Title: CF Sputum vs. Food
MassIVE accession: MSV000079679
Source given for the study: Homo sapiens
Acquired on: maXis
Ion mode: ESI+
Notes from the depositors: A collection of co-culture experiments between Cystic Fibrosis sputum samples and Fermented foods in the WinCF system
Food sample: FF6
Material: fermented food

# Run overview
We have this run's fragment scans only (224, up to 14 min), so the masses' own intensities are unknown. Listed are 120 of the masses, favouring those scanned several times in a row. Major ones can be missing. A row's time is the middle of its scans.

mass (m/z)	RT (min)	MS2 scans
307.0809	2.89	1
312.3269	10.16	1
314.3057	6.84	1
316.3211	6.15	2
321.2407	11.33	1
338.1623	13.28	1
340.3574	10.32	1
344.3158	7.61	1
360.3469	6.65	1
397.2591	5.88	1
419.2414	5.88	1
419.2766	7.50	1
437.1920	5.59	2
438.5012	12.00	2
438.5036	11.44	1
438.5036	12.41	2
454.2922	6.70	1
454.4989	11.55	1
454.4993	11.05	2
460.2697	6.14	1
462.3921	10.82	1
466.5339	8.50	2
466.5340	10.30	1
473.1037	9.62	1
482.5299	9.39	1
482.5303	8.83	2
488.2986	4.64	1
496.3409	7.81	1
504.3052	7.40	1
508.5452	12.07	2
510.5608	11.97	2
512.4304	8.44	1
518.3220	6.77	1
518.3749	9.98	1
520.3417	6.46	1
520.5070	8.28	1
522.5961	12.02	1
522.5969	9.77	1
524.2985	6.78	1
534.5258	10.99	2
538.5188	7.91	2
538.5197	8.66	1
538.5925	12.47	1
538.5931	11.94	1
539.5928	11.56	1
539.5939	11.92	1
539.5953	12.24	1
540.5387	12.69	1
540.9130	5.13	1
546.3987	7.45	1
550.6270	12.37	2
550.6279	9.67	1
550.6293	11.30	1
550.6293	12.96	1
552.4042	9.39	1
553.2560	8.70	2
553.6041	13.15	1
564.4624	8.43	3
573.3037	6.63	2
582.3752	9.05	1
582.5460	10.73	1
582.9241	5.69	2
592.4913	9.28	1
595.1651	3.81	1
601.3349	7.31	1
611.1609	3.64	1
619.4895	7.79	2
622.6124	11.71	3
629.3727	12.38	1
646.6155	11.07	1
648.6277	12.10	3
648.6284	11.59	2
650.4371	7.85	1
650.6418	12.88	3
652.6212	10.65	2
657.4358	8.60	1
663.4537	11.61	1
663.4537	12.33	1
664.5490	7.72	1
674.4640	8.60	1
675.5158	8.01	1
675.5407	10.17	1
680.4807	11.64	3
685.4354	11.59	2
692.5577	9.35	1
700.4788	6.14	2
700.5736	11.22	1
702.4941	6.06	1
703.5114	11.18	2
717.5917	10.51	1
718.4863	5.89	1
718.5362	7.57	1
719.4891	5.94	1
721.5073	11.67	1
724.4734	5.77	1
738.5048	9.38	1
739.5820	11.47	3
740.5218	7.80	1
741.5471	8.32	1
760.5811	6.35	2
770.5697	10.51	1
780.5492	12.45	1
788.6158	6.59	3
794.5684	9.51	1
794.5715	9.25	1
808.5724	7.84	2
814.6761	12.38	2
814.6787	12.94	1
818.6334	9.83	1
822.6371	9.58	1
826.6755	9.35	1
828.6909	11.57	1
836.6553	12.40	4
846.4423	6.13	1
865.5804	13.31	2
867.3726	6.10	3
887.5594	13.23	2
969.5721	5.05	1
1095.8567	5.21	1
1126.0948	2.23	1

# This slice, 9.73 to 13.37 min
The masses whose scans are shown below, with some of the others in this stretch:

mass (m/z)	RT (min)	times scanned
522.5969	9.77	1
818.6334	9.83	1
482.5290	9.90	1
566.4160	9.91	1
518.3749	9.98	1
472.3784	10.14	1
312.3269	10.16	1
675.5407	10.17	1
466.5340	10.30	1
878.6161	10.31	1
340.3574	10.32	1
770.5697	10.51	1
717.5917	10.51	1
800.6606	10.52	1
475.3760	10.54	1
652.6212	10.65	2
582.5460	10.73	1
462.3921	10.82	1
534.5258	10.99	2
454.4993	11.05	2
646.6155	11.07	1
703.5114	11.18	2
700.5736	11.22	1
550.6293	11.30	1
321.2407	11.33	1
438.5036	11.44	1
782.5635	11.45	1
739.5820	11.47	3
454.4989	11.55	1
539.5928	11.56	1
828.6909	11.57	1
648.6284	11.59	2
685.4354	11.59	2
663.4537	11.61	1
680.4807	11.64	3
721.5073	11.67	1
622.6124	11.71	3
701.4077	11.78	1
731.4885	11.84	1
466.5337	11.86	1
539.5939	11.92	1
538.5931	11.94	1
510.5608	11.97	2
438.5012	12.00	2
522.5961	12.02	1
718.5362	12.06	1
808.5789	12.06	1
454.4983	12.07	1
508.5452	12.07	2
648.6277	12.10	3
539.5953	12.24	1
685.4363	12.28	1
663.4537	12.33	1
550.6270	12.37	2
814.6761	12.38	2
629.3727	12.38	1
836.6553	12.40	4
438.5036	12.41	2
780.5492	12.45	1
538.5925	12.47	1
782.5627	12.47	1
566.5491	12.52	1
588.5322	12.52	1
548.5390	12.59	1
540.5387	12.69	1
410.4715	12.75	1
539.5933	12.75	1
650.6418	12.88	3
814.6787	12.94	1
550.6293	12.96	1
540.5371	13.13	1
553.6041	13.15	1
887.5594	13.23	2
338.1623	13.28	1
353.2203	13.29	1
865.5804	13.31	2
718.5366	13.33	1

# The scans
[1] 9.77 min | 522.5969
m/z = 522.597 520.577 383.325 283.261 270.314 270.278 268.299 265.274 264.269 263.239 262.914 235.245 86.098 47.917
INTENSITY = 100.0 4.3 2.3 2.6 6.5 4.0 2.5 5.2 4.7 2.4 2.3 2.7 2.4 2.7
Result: Tentative composition C36H76N+.

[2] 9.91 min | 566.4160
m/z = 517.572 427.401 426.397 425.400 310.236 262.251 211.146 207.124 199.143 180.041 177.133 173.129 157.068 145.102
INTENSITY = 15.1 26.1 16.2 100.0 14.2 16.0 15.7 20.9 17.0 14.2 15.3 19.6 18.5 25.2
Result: Tentative composition C29H61NO7P+. A better scan would help confirm this.

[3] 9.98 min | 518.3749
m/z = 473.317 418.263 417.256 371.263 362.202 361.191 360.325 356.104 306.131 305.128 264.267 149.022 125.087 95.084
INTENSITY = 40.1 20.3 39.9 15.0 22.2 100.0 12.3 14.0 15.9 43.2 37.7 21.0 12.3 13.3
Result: Precursor loses C2H7N to 473.317. Ranked ion formulas (unconfirmed): C33H48N3O2+, score 0.10. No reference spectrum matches.

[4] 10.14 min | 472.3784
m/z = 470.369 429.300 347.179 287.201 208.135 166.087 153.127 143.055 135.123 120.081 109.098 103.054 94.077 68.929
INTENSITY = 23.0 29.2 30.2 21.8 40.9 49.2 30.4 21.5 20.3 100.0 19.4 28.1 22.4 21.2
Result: Tentative composition C30H50NO3+.

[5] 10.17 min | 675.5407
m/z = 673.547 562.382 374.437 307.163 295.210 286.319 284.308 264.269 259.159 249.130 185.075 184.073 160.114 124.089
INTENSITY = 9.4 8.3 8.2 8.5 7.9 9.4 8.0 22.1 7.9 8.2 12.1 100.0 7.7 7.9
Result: Lipid: SM 32:1;O2 (C37H75N2O6P, [M+H]+).

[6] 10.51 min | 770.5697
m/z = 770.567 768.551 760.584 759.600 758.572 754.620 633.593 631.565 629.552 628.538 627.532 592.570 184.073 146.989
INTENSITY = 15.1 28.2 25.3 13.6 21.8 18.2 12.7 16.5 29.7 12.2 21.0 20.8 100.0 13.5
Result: Composition C43H81NO8P+; not identified further. Estimated probability 0.90.

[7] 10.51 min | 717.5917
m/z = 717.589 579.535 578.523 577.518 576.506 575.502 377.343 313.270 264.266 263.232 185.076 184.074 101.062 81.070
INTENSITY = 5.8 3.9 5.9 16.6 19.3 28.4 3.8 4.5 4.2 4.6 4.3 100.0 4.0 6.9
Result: [M+H]+ of SM 35:1;O2, C40H81N2O6P (rule-based lipid annotation).

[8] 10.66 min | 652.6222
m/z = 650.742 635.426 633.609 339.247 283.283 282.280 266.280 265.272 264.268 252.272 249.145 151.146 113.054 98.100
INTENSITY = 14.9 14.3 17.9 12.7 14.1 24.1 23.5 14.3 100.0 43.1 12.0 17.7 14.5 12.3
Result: Likely the lipid Cer 41:1;O3 (C41H81NO4, [M+H]+). Much of the strong signal is not assigned to this ion.

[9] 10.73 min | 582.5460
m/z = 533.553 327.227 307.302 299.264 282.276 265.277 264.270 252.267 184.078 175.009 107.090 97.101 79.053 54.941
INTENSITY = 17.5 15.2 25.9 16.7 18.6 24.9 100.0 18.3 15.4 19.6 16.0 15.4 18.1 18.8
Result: Likely formula C36H71NO4 ([M+H]+, ion C36H72NO4+).

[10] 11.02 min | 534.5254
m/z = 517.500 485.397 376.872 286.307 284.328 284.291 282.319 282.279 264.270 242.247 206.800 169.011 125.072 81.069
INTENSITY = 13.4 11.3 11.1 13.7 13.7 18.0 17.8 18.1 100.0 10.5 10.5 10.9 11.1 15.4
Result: [M+H-H2O]+ of Cer 18:1;O2/17:0, C35H69NO3 (rule-based lipid annotation).

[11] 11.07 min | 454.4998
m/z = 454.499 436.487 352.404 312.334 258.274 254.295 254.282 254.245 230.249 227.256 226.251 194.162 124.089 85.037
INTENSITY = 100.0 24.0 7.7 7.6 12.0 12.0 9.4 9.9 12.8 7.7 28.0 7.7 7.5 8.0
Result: Tentative composition C30H64NO+. A better scan would help confirm this.

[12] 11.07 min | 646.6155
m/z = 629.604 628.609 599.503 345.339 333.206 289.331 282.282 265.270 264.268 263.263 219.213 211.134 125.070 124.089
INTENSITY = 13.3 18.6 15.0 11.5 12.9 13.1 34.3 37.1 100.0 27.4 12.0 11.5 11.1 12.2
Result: Tentative composition C42H80NO3+. A better scan would help confirm this.

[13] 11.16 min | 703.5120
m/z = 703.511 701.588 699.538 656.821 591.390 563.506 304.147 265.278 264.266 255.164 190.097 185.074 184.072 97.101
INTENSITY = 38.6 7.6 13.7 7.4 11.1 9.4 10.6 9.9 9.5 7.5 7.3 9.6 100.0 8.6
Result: Low-mass fragments fit 97.101 C7H13+. Formula: undetermined. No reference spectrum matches.

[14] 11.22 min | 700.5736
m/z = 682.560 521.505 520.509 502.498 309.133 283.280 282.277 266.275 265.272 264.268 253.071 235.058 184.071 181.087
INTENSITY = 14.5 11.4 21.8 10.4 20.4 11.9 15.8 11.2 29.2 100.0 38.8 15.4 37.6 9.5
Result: The fragments point to hexosylceramide: HexCer 18:1;O2/16:0, C40H77NO8, [M+H]+.

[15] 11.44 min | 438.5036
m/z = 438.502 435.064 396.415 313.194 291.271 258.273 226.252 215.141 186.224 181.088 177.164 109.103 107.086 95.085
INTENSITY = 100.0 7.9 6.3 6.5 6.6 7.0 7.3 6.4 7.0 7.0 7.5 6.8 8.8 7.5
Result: Tentative composition C30H64N+.

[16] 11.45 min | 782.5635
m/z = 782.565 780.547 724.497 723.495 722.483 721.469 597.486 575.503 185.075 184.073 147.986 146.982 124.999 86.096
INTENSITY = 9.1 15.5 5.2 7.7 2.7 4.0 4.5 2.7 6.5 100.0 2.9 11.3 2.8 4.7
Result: Formula: undetermined. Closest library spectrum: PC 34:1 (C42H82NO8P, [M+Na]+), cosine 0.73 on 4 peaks; too weak to name it.

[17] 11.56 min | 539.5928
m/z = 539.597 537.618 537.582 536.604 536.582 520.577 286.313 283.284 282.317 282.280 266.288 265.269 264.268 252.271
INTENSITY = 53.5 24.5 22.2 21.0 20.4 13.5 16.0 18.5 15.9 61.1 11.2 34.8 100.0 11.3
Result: Formula: undetermined. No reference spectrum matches.

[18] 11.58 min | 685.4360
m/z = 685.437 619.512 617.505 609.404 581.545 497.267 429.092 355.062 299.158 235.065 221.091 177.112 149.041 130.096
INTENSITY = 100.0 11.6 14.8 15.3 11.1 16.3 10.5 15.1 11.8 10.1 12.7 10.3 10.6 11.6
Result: Composition C42H63NaO4P+; not identified further. Another ion of the same compound would help confirm this.

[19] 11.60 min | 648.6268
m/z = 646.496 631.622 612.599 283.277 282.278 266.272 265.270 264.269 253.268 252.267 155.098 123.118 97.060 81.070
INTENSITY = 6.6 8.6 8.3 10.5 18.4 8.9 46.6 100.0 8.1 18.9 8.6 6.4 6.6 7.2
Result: Level 3: Cer 18:1;O2/24:1 | C42H81NO3 | [M+H]+.

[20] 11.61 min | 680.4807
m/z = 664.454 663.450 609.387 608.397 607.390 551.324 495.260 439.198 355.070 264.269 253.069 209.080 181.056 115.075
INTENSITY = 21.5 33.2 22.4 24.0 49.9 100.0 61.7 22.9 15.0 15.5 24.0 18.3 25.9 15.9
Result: Tentative composition C42H67NO4P+.

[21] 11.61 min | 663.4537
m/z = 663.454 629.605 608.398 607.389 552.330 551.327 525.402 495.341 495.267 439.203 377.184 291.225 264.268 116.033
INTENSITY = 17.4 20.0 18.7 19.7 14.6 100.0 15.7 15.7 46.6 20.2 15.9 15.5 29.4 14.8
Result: Likely Tris(2,4-di-tert-butylphenyl)phosphate, CC(C)(C)c1ccc(OP(=O)(Oc2ccc(C(C)(C)C)cc2C(C)(C)C)Oc2ccc(C(C)(C)C)cc2C(C)(C)C)c(C(C)(C)C)c1 or a close isomer (C42H63O4P, [M+H]+).

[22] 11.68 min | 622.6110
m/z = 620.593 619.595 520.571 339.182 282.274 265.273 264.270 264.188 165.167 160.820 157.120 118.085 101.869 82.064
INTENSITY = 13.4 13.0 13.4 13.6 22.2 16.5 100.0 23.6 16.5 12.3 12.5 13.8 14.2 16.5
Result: Composition C40H80NO3+; not identified further. A better scan would help confirm this.

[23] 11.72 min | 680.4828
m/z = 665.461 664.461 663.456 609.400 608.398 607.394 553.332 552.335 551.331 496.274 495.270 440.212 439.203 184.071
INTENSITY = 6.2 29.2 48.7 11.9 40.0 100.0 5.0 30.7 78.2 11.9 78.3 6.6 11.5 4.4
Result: Elutes with scan 21, and together they fit one molecule, C42H63O4P, as [M+H]+ there and [M+NH4]+ here. Precursor loses NH3 to 663.456. [M+NH4]+ of C42H63O4P, probably Tris(2,4-di-tert-butylphenyl)phosphate, CC(C)(C)c1ccc(OP(=O)(Oc2ccc(C(C)(C)C)cc2C(C)(C)C)Oc2ccc(C(C)(C)C)cc2C(C)(C)C)c(C(C)(C)C)c1. Estimated probability 0.80. Likely class: Organic phosphoric acids and derivatives.
Structure candidates for C42H63O4P [M+NH4]+, most likely first:
- Tris(2,4-di-tert-butylphenyl)phosphate, CC(C)(C)c1ccc(OP(=O)(Oc2ccc(C(C)(C)C)cc2C(C)(C)C)Oc2ccc(C(C)(C)C)cc2C(C)(C)C)c(C(C)(C)C)c1: 80%
- other: 20%

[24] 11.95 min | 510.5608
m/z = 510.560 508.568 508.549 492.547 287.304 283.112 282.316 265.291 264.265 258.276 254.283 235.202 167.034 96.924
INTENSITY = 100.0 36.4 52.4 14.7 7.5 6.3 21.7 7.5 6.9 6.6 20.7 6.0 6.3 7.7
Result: Tentative composition C34H72NO+.

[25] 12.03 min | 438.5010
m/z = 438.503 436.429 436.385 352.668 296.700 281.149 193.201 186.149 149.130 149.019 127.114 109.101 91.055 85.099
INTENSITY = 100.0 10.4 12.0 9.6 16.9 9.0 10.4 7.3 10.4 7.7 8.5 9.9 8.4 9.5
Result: Low-mass fragments fit 109.101 C8H13+, 91.055 C7H7+. Formula: undetermined. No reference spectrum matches.

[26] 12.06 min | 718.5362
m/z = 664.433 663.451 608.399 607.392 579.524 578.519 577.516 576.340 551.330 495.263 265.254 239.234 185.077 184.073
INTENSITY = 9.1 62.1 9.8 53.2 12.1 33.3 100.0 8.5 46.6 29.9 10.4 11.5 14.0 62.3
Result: Precursor loses C2H8NO4P to 577.516. Composition C39H77NO8P+; not identified further.

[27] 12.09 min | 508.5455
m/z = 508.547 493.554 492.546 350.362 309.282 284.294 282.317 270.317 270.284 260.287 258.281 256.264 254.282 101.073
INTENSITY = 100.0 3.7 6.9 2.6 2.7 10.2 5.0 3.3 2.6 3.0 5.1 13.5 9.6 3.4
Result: Tentative composition C34H70NO+.

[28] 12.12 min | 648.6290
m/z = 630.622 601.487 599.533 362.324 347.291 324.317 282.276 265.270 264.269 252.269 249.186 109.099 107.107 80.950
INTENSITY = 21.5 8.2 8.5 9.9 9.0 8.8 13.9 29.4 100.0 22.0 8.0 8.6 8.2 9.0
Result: Likely formula C42H81NO3 ([M+H]+, ion C42H82NO3+). Estimated probability 0.95.

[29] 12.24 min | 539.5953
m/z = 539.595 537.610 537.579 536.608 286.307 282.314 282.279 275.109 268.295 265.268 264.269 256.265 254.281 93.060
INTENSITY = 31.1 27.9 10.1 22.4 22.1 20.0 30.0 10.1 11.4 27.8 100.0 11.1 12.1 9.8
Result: Formula: undetermined. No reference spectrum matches.

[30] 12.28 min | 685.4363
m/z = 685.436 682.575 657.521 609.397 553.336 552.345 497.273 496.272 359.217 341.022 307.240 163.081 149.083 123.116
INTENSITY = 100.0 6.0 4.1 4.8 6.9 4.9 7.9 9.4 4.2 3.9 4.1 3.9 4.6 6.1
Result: Composition C42H63NaO4P+; not identified further. Another ion of the same compound would help confirm this.

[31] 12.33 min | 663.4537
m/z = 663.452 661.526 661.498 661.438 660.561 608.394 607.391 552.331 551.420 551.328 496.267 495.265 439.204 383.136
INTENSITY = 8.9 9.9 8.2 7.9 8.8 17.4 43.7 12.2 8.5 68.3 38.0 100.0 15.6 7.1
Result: Precursor loses C4H8 to 607.391. [M+H]+ of C42H63O4P, probably Tris(2,4-di-tert-butylphenyl)phosphate, CC(C)(C)c1ccc(OP(=O)(Oc2ccc(C(C)(C)C)cc2C(C)(C)C)Oc2ccc(C(C)(C)C)cc2C(C)(C)C)c(C(C)(C)C)c1. Estimated probability 0.80.
Structure candidates for C42H63O4P [M+H]+, most likely first:
- Tris(2,4-di-tert-butylphenyl)phosphate, CC(C)(C)c1ccc(OP(=O)(Oc2ccc(C(C)(C)C)cc2C(C)(C)C)Oc2ccc(C(C)(C)C)cc2C(C)(C)C)c(C(C)(C)C)c1: 80%
- other: 20%

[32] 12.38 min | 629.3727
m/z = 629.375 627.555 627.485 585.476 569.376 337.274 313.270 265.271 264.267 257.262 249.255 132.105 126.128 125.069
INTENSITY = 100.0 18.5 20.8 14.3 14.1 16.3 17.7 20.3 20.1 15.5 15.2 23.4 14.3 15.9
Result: Tentative composition C38H55NaO4P+. Another ion of the same compound would help confirm this.

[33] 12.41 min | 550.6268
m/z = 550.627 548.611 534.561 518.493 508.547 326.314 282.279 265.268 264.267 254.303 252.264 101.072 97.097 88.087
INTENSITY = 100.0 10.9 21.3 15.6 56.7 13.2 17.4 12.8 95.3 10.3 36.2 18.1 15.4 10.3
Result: Tentative composition C38H80N+. A better scan would help confirm this. Much of the strong signal is not assigned to this ion.

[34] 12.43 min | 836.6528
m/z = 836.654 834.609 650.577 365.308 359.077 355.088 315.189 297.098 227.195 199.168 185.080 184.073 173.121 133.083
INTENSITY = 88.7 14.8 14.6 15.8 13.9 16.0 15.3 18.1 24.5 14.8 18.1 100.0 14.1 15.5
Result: Tentative composition C49H91NO7P+.

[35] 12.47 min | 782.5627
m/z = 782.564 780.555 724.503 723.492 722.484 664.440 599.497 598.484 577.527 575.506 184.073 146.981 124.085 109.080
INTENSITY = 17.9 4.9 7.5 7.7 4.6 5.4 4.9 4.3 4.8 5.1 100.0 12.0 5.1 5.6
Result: Formula: undetermined. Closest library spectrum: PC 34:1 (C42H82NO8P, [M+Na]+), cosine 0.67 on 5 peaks; too weak to name it.

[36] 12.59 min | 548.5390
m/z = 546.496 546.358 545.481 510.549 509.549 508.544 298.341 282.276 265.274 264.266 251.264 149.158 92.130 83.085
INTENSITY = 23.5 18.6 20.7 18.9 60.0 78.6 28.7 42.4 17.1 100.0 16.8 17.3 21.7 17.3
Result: Tentative composition C36H70NO2+. Much of the strong signal is not assigned to this ion.

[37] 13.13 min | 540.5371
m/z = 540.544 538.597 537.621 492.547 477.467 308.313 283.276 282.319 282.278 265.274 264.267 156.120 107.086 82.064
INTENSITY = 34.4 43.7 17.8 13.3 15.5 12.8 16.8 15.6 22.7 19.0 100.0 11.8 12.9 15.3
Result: Low-mass fragments fit 107.086 C8H11+. Formula: undetermined. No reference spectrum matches.

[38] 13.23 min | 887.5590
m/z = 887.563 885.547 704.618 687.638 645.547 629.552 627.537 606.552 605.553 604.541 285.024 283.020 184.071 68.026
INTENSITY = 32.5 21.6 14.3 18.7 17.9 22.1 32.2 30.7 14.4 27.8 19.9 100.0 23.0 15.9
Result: Tentatively the lipid PI 36:1 (C45H85O13P, [M+Na]+). A better scan would help confirm this. Estimated probability 0.67.

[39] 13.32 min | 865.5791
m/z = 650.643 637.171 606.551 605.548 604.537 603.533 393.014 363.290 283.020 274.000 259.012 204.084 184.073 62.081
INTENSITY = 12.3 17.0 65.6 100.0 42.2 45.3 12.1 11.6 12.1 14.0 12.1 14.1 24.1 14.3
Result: Comes out with scan 38, and together they fit one molecule, C45H85O13P, as [M+Na]+ there and [M+H]+ here. The ion is then C45H86O13P+.

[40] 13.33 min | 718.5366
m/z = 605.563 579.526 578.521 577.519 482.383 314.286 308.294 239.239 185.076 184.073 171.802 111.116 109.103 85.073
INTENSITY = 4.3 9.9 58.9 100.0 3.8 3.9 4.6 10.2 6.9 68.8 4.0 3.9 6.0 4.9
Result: Composition C39H77NO8P+; not identified further. Estimated probability 1.00.

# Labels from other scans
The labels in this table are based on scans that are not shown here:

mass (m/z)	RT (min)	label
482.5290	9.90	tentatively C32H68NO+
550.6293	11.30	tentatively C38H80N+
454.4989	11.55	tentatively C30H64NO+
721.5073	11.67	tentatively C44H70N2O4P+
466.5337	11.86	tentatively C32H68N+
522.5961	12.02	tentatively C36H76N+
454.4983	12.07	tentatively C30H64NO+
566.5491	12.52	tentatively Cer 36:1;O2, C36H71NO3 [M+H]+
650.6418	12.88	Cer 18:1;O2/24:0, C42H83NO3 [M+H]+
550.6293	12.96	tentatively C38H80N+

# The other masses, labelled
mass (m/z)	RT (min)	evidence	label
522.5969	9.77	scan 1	tentatively C36H76N+
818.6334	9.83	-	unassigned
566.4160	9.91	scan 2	tentatively C29H61NO7P+
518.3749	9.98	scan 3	unassigned
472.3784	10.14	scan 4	tentatively C30H50NO3+
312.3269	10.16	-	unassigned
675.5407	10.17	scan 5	SM 32:1;O2, C37H75N2O6P [M+H]+
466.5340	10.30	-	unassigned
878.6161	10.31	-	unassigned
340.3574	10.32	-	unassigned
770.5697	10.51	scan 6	C43H81NO8P+
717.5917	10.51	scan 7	SM 35:1;O2, C40H81N2O6P [M+H]+
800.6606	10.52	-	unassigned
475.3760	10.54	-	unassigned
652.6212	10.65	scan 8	likely Cer 41:1;O3, C41H81NO4 [M+H]+ (the spectrum may be mixed)
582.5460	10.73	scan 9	probably C36H71NO4 [M+H]+
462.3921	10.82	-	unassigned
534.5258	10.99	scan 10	Cer 18:1;O2/17:0, C35H69NO3 [M+H-H2O]+
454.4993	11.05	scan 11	tentatively C30H64NO+
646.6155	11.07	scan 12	tentatively C42H80NO3+
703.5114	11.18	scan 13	unassigned
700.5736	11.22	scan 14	HexCer 18:1;O2/16:0, C40H77NO8 [M+H]+
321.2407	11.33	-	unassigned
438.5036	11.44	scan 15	tentatively C30H64N+
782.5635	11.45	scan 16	unassigned
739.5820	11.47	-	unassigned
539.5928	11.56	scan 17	unassigned
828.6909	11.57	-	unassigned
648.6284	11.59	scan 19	Cer 18:1;O2/24:1, C42H81NO3 [M+H]+
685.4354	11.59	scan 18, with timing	probably [M+Na]+ of the molecule that gives 663.4537 (likely Tris(2,4-di-tert-butylphenyl)phosphate or an isomer), usually a lab contaminant
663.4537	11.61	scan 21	likely Tris(2,4-di-tert-butylphenyl)phosphate or an isomer, C42H63O4P [M+H]+, usually a lab contaminant
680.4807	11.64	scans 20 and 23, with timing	probably [M+NH4]+ of the molecule that gives 663.4537 (likely Tris(2,4-di-tert-butylphenyl)phosphate or an isomer), usually a lab contaminant
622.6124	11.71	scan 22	probably C40H80NO3+
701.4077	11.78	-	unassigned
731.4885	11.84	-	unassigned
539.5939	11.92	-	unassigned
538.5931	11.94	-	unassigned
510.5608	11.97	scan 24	tentatively C34H72NO+
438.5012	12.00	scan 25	unassigned
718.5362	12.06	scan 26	probably C39H77NO8P+
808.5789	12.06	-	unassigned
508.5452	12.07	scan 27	tentatively C34H70NO+
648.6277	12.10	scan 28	probably C42H81NO3 [M+H]+
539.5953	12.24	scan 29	unassigned
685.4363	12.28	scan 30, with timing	probably [M+Na]+ of the molecule that gives 663.4537 (likely Tris(2,4-di-tert-butylphenyl)phosphate), usually a lab contaminant
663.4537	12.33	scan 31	likely Tris(2,4-di-tert-butylphenyl)phosphate, C42H63O4P [M+H]+, usually a lab contaminant
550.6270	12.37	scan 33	tentatively C38H80N+ (the spectrum may be mixed)
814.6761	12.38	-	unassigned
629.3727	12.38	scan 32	tentatively C38H55NaO4P+
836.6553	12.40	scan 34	tentatively C49H91NO7P+
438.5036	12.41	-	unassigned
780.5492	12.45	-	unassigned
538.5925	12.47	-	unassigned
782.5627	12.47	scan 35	unassigned
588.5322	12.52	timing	probably [M+Na]+ of the molecule that gives 566.5491 (tentatively Cer 36:1;O2)
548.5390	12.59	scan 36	tentatively C36H70NO2+ (the spectrum may be mixed)
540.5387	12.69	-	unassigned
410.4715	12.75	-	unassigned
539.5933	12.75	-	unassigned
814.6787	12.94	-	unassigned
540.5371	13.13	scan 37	unassigned
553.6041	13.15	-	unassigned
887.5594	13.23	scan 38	tentatively PI 36:1, C45H85O13P [M+Na]+
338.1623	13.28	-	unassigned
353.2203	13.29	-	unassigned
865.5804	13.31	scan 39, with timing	probably [M+H]+ of the molecule that gives 887.5594 (tentatively PI 36:1)
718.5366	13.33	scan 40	C39H77NO8P+

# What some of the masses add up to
- At 11.61 min, 3 masses probably come from one molecule, likely Tris(2,4-di-tert-butylphenyl)phosphate or an isomer (C42H63O4P), usually a lab contaminant: 663.4537 [M+H]+, 685.4354 [M+Na]+ and 680.4807 [M+NH4]+.
- At 12.33 min, 2 masses probably come from one molecule, likely Tris(2,4-di-tert-butylphenyl)phosphate (C42H63O4P), usually a lab contaminant: 663.4537 [M+H]+ and 685.4363 [M+Na]+.
- At 12.52 min, 2 masses probably come from one molecule, tentatively Cer 36:1;O2 (C36H71NO3): 566.5491 [M+H]+ and 588.5322 [M+Na]+.
- At 13.23 min, 2 masses probably come from one molecule, tentatively PI 36:1 (C45H85O13P): 887.5594 [M+Na]+ and 865.5804 [M+H]+.